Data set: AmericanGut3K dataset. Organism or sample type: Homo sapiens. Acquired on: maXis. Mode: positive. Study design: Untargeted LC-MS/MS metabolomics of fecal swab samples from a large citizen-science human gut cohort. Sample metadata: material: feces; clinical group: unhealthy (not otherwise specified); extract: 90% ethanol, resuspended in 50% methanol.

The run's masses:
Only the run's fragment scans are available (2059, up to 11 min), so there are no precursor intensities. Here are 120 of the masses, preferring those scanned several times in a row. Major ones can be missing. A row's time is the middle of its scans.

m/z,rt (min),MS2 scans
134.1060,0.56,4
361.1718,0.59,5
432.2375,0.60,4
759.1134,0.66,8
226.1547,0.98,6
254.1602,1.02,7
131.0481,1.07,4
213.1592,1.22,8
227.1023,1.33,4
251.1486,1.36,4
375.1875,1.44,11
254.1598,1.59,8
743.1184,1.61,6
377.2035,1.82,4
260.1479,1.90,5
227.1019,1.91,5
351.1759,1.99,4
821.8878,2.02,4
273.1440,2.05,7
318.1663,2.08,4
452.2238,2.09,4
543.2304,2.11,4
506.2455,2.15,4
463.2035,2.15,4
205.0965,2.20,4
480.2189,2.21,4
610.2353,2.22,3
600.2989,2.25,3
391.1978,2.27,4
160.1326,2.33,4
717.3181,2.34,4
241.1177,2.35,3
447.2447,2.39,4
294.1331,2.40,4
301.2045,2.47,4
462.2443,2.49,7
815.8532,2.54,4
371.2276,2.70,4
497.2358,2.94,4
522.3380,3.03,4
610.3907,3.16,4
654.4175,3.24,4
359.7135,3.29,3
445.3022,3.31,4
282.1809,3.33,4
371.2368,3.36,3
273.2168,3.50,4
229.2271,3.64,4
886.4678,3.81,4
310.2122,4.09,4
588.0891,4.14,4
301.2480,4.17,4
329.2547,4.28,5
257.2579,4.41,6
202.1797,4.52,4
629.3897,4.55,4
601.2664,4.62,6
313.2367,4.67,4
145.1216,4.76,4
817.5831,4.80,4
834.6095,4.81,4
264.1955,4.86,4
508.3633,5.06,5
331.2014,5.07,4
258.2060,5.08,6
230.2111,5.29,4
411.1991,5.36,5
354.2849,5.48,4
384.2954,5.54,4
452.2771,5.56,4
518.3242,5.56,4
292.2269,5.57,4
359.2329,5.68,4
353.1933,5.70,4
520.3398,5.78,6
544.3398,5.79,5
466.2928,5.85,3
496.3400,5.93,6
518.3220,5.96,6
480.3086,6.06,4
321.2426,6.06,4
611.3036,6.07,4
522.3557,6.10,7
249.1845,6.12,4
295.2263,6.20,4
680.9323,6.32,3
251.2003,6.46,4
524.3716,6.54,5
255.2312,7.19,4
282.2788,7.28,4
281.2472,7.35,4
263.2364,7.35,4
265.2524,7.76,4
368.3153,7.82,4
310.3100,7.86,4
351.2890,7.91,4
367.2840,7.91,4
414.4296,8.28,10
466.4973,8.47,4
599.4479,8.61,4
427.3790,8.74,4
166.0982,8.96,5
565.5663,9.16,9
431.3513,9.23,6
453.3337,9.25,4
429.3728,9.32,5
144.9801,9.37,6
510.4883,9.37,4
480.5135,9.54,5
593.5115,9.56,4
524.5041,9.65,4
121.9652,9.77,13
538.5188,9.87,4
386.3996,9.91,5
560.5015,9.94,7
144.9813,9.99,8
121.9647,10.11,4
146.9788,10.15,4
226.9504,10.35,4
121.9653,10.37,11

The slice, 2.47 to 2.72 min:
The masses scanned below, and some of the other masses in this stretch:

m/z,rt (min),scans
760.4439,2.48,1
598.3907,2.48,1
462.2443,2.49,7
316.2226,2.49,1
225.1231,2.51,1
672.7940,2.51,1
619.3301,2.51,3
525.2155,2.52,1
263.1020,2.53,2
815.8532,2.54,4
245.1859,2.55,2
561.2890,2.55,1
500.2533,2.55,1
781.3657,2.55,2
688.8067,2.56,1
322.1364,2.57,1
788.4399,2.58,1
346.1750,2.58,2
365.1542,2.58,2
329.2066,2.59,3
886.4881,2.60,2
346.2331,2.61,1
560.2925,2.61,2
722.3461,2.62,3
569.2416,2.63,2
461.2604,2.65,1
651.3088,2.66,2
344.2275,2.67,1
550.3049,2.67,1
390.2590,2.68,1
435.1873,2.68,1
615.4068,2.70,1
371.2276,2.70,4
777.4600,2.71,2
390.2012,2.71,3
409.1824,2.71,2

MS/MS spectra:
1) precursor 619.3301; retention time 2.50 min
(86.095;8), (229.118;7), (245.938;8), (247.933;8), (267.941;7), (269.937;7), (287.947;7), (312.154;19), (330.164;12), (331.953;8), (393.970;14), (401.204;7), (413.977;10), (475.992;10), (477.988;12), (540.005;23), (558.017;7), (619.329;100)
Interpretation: By mass alone: 86.095 C5H12N+. Often a marker: 86.095 (leucine or isoleucine immonium); isomers are possible.

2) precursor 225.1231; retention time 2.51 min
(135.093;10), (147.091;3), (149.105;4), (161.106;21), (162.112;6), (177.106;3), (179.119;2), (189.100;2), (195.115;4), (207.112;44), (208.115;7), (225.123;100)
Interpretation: Composition C11H17N2O3+; not identified further. A better scan would help confirm this. (p = 0.95).
Peaks: m/z 225.123 precursor | m/z 207.112 C11H15N2O2+ (H2O lost) | m/z 189.100 C11H13N2O+ (2 H2O lost) | m/z 161.106 C10H13N2+ (CH2O2 + H2O lost) | m/z 147.091 C9H11N2+ (C2H6O3 lost)

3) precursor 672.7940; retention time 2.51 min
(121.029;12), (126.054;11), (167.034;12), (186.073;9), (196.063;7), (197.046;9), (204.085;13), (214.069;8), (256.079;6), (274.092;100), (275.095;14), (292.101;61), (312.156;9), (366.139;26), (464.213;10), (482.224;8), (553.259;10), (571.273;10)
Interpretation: By mass alone: 126.054 C6H8NO2+.

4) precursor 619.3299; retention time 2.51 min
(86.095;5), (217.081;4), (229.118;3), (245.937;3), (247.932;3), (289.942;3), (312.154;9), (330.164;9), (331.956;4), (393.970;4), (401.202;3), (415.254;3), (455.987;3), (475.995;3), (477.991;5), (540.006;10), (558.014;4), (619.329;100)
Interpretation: By mass alone: 86.095 C5H12N+. Often a marker: 86.095 (leucine or isoleucine immonium); isomers are possible.

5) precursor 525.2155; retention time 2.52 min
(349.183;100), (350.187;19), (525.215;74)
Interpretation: C20H38NaO14+; most likely C20H38O14 as [M+Na]+. No structure assigned. A better scan would help confirm this. (p = 0.76).
Candidates for C20H38O14 [M+Na]+, with the chance of each: O=C(O)C1OC(OCCOCCOCCOCCOCCOCCOCCO)C(O)C(O)C1O (in silico) (0.12) | none of these (0.88)

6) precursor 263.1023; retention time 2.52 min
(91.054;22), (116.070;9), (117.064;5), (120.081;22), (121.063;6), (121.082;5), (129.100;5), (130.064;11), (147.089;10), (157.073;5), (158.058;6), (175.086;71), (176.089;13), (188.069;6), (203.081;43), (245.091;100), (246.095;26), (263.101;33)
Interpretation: Tentatively O=C(O)CC1NC(=O)C(Cc2ccccc2)NC1=O or a related isomer (C13H14N2O4, [M+H]+). (p = 0.62).
Peaks: m/z 263.101 precursor | m/z 245.091 C13H13N2O3+ (H2O lost) | m/z 188.069 C11H10NO2+ (C2H5NO2 lost) | m/z 175.086 C10H11N2O+ (C3H4O3 lost) | m/z 158.058 C10H8NO+ | m/z 130.064 C9H8N+ | m/z 121.063 C8H9O+ | m/z 120.081 C8H10N+ | m/z 116.070 C5H10NO2+ | m/z 91.054 C7H7+

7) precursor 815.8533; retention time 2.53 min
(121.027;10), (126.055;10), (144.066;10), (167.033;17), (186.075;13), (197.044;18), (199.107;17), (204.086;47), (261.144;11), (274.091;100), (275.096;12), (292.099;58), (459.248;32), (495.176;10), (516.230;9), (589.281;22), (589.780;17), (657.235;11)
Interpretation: By mass alone: 126.055 C6H8NO2+.

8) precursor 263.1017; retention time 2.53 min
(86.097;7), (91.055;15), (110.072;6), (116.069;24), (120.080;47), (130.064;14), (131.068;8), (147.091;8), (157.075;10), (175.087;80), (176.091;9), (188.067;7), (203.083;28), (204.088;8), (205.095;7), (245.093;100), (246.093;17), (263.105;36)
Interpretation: Composition C13H15N2O4+; not identified further. A better scan would help confirm this.

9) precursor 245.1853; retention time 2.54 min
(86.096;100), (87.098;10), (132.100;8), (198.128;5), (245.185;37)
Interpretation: C12H25N2O3+; most likely C12H24N2O3 as [M+H]+. No structure assigned. A better scan would help confirm this. (p = 0.89).
Peaks: m/z 245.185 precursor | m/z 132.100 C6H14NO2+ | m/z 86.096 C5H12N+
Candidates for C12H24N2O3 [M+H]+, with the chance of each: Leucylleucine, CC(C)CC(N)C(=O)NC(CC(C)C)C(=O)O (0.10) | H-Leu-Ile-OH, CCC(C)C(NC(=O)C(N)CC(C)C)C(=O)O (0.06) | none of these (0.84)

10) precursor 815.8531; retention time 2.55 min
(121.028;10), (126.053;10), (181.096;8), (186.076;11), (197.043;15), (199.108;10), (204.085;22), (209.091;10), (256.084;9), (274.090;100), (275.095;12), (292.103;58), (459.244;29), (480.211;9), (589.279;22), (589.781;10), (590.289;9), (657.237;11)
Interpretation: Unknown.

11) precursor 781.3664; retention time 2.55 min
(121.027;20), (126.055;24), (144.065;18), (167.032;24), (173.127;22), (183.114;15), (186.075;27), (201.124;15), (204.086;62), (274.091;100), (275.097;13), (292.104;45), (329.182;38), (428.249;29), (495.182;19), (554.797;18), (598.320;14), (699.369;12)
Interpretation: By mass alone: 144.065 C6H10NO3+, 126.055 C6H8NO2+.

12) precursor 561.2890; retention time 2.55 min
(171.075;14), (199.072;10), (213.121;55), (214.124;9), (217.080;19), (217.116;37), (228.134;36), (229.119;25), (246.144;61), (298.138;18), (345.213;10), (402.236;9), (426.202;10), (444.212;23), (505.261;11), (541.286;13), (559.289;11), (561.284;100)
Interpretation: By mass alone: 171.075 C7H11N2O3+.

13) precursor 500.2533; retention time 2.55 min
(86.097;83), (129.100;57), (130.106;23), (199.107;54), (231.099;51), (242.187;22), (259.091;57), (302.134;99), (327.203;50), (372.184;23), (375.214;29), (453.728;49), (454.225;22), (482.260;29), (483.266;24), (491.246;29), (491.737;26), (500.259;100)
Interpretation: By mass alone: 86.097 C5H12N+. Often a marker: 86.097 (leucine or isoleucine immonium); isomers are possible.

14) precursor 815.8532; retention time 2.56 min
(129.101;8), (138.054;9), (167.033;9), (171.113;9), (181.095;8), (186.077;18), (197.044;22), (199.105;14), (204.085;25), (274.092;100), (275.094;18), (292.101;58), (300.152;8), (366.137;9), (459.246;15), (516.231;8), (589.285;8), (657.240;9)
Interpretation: By mass alone: 138.054 C7H8NO2+.

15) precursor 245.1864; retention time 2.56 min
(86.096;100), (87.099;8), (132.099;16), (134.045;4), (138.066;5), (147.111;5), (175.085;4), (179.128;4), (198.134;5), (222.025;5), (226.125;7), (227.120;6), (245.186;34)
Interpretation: C12H25N2O3+; most likely C12H24N2O3 as [M+H]+. No structure assigned. (p = 0.89). Likely class: Carboxylic acids and derivatives.
Peaks: m/z 245.186 precursor | m/z 86.096 C5H12N+
Candidates for C12H24N2O3 [M+H]+, with the chance of each: Leucylleucine, CC(C)CC(N)C(=O)NC(CC(C)C)C(=O)O (0.23) | H-Leu-Ile-OH, CCC(C)C(NC(=O)C(N)CC(C)C)C(=O)O (0.05) | H-Ile-Leu-OH, CCC(C)C(N)C(=O)NC(CC(C)C)C(=O)O (0.04) | none of these (0.68)

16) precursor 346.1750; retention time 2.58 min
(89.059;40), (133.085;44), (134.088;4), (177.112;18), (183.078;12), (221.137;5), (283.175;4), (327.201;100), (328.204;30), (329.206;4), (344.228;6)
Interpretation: Ion formula probably C18H24N3O4+. A better scan would help confirm this. Some main peaks are unassigned, so the spectrum may be mixed.

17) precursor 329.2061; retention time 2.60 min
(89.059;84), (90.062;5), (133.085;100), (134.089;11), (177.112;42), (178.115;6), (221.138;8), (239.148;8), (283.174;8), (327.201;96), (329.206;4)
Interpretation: By mass alone: 133.085 C6H13O3+, 89.059 C4H9O2+. Often a marker: 133.085 (polyethylene glycol unit), 89.059 (polyethylene glycol unit); isomers are possible.

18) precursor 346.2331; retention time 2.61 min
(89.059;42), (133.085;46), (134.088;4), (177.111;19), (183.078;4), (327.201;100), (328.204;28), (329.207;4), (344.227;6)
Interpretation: By mass alone: 133.085 C6H13O3+, 89.059 C4H9O2+. Often a marker: 133.085 (polyethylene glycol unit), 89.059 (polyethylene glycol unit); isomers are possible.

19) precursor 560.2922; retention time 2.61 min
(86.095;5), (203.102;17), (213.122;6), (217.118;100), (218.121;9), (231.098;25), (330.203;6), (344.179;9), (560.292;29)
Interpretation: C24H42N5O10+; most likely C24H41N5O10 as [M+H]+. No structure assigned. (p = 0.98). Likely class: Polypeptides.
Peaks: m/z 560.292 precursor | m/z 344.179 C15H26N3O6+ | m/z 231.098 C12H13N3O2+• | m/z 217.118 C9H17N2O4+ | m/z 213.122 C10H17N2O3+ | m/z 203.102 C8H15N2O4+ | m/z 86.095 C5H12N+
Candidates for C24H41N5O10 [M+H]+, with the chance of each: CCC(C)C(NC(=O)C(CCC(=O)O)NC(=O)C(N)C(C)O)C(=O)N1CCCC1C(=O)NC(C(=O)O)C(C)O (in silico) (0.12) | CC(C)CC(NC(=O)C(CCC(=O)O)NC(=O)C(N)C(C)O)C(=O)N1CCCC1C(=O)NC(C(=O)O)C(C)O (in silico) (0.07) | none of these (0.81)

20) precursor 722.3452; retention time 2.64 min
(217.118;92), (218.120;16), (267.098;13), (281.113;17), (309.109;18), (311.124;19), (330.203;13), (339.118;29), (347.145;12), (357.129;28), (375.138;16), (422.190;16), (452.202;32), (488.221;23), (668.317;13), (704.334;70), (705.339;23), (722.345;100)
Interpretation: Ion C40H45FN7O5+; neutral C40H44FN7O5, RDBE 22; structure open.
Peaks: m/z 722.345 precursor | m/z 704.334 C40H43FN7O4+ (H2O lost) | m/z 668.317 C38H43FN5O5+ (C2H2N2 lost)

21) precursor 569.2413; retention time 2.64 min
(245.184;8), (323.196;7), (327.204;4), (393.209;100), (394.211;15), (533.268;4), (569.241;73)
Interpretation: C22H42NaO15+; most likely C22H42O15 as [M+Na]+. No structure assigned. A better scan would help confirm this. (p = 0.77).
Candidates for C22H42O15 [M+Na]+, with the chance of each: O=C(O)C1OC(OCCOCCOCCOCCOCCOCCOCCOCCO)C(O)C(O)C1O (in silico) (0.11) | none of these (0.89)

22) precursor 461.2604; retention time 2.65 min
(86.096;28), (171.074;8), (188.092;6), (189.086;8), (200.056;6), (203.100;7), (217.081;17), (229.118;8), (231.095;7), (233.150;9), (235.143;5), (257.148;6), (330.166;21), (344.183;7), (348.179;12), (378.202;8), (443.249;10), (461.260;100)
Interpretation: Mass differences fit H2O to 443.249. By mass alone: 86.096 C5H12N+. Often a marker: 86.096 (leucine or isoleucine immonium); isomers are possible.

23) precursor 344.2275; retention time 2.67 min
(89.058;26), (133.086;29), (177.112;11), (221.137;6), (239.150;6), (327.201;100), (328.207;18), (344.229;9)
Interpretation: C14H30O8, seen as [M+NH4]+; assigned to heptaethylene glycol, OCCOCCOCCOCCOCCOCCOCCO. (p = 0.97).
Peaks: m/z 344.229 precursor | m/z 327.201 C14H31O8+ (NH3 lost) | m/z 177.112 C8H17O4+ (*CCOCCOCCOCCO) | m/z 133.086 C6H13O3+ (*CCOCCOCCO) | m/z 89.058 C4H9O2+ (*CCOCCO)
Candidates for C14H30O8 [M+NH4]+, with the chance of each: heptaethylene glycol, OCCOCCOCCOCCOCCOCCOCCO (0.97) | none of these (0.03)

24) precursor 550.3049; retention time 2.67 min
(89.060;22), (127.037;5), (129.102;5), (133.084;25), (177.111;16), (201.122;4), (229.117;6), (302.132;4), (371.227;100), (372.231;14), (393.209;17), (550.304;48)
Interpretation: By mass alone: 129.102 C6H13N2O+, 89.060 C4H9O2+. Often a marker: 89.060 (polyethylene glycol unit); isomers are possible.

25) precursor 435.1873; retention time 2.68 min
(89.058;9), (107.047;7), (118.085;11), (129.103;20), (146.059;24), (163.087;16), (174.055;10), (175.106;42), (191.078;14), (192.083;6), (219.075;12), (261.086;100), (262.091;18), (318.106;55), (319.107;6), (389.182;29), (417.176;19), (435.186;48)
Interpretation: Mass differences fit H2O to 417.176. Formula candidates: C20H27N4O7+, score 0.58. The first would be C20H26N4O7 as [M+H]+. Assuming C20H27N4O7+: assigned product ions: 417.176 C20H25N4O6+, 318.106 C15H16N3O5+, 261.086 C13H13N2O4+, 219.075 C11H11N2O3+, 175.106 C7H15N2O3+, 174.055 C10H8NO2+, 146.059 C9H8NO+, 118.085 C5H12NO2+.

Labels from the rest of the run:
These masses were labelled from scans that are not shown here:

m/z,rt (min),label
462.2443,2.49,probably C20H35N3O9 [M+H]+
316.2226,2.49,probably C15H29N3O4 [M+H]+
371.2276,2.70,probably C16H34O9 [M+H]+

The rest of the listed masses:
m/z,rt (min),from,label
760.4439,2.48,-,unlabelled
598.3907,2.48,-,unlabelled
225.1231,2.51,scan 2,probably C11H17N2O3+
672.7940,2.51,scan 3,unlabelled
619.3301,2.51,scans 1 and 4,unlabelled
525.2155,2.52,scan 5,probably C20H38O14 [M+Na]+
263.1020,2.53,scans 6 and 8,"tentatively O=C(O)CC1NC(=O)C(Cc2ccccc2)NC1=O or an isomer, C13H14N2O4 [M+H]+"
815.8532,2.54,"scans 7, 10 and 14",unlabelled
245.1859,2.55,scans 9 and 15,probably C12H24N2O3 [M+H]+
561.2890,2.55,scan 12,unlabelled
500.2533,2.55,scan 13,unlabelled
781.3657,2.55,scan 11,unlabelled
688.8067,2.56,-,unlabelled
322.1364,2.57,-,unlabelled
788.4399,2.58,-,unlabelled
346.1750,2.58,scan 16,tentatively C18H24N3O4+ (the spectrum may be mixed)
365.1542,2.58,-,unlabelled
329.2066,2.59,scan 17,unlabelled
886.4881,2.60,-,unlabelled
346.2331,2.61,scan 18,unlabelled
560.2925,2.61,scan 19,probably C24H41N5O10 [M+H]+
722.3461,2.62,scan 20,C40H45FN7O5+
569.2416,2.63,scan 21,probably C22H42O15 [M+Na]+
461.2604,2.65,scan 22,unlabelled
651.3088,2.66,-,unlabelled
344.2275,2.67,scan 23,"heptaethylene glycol, C14H30O8 [M+NH4]+, usually a lab contaminant"
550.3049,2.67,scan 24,unlabelled
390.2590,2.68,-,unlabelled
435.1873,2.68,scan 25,unlabelled
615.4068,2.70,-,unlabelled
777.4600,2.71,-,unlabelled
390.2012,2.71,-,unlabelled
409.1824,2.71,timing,probably [M+K]+ of the molecule that gives 371.2276 (C16H34O9)

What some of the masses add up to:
- At 2.70 min, 2 masses probably come from one molecule, C16H34O9: 371.2276 [M+H]+ and 409.1824 [M+K]+.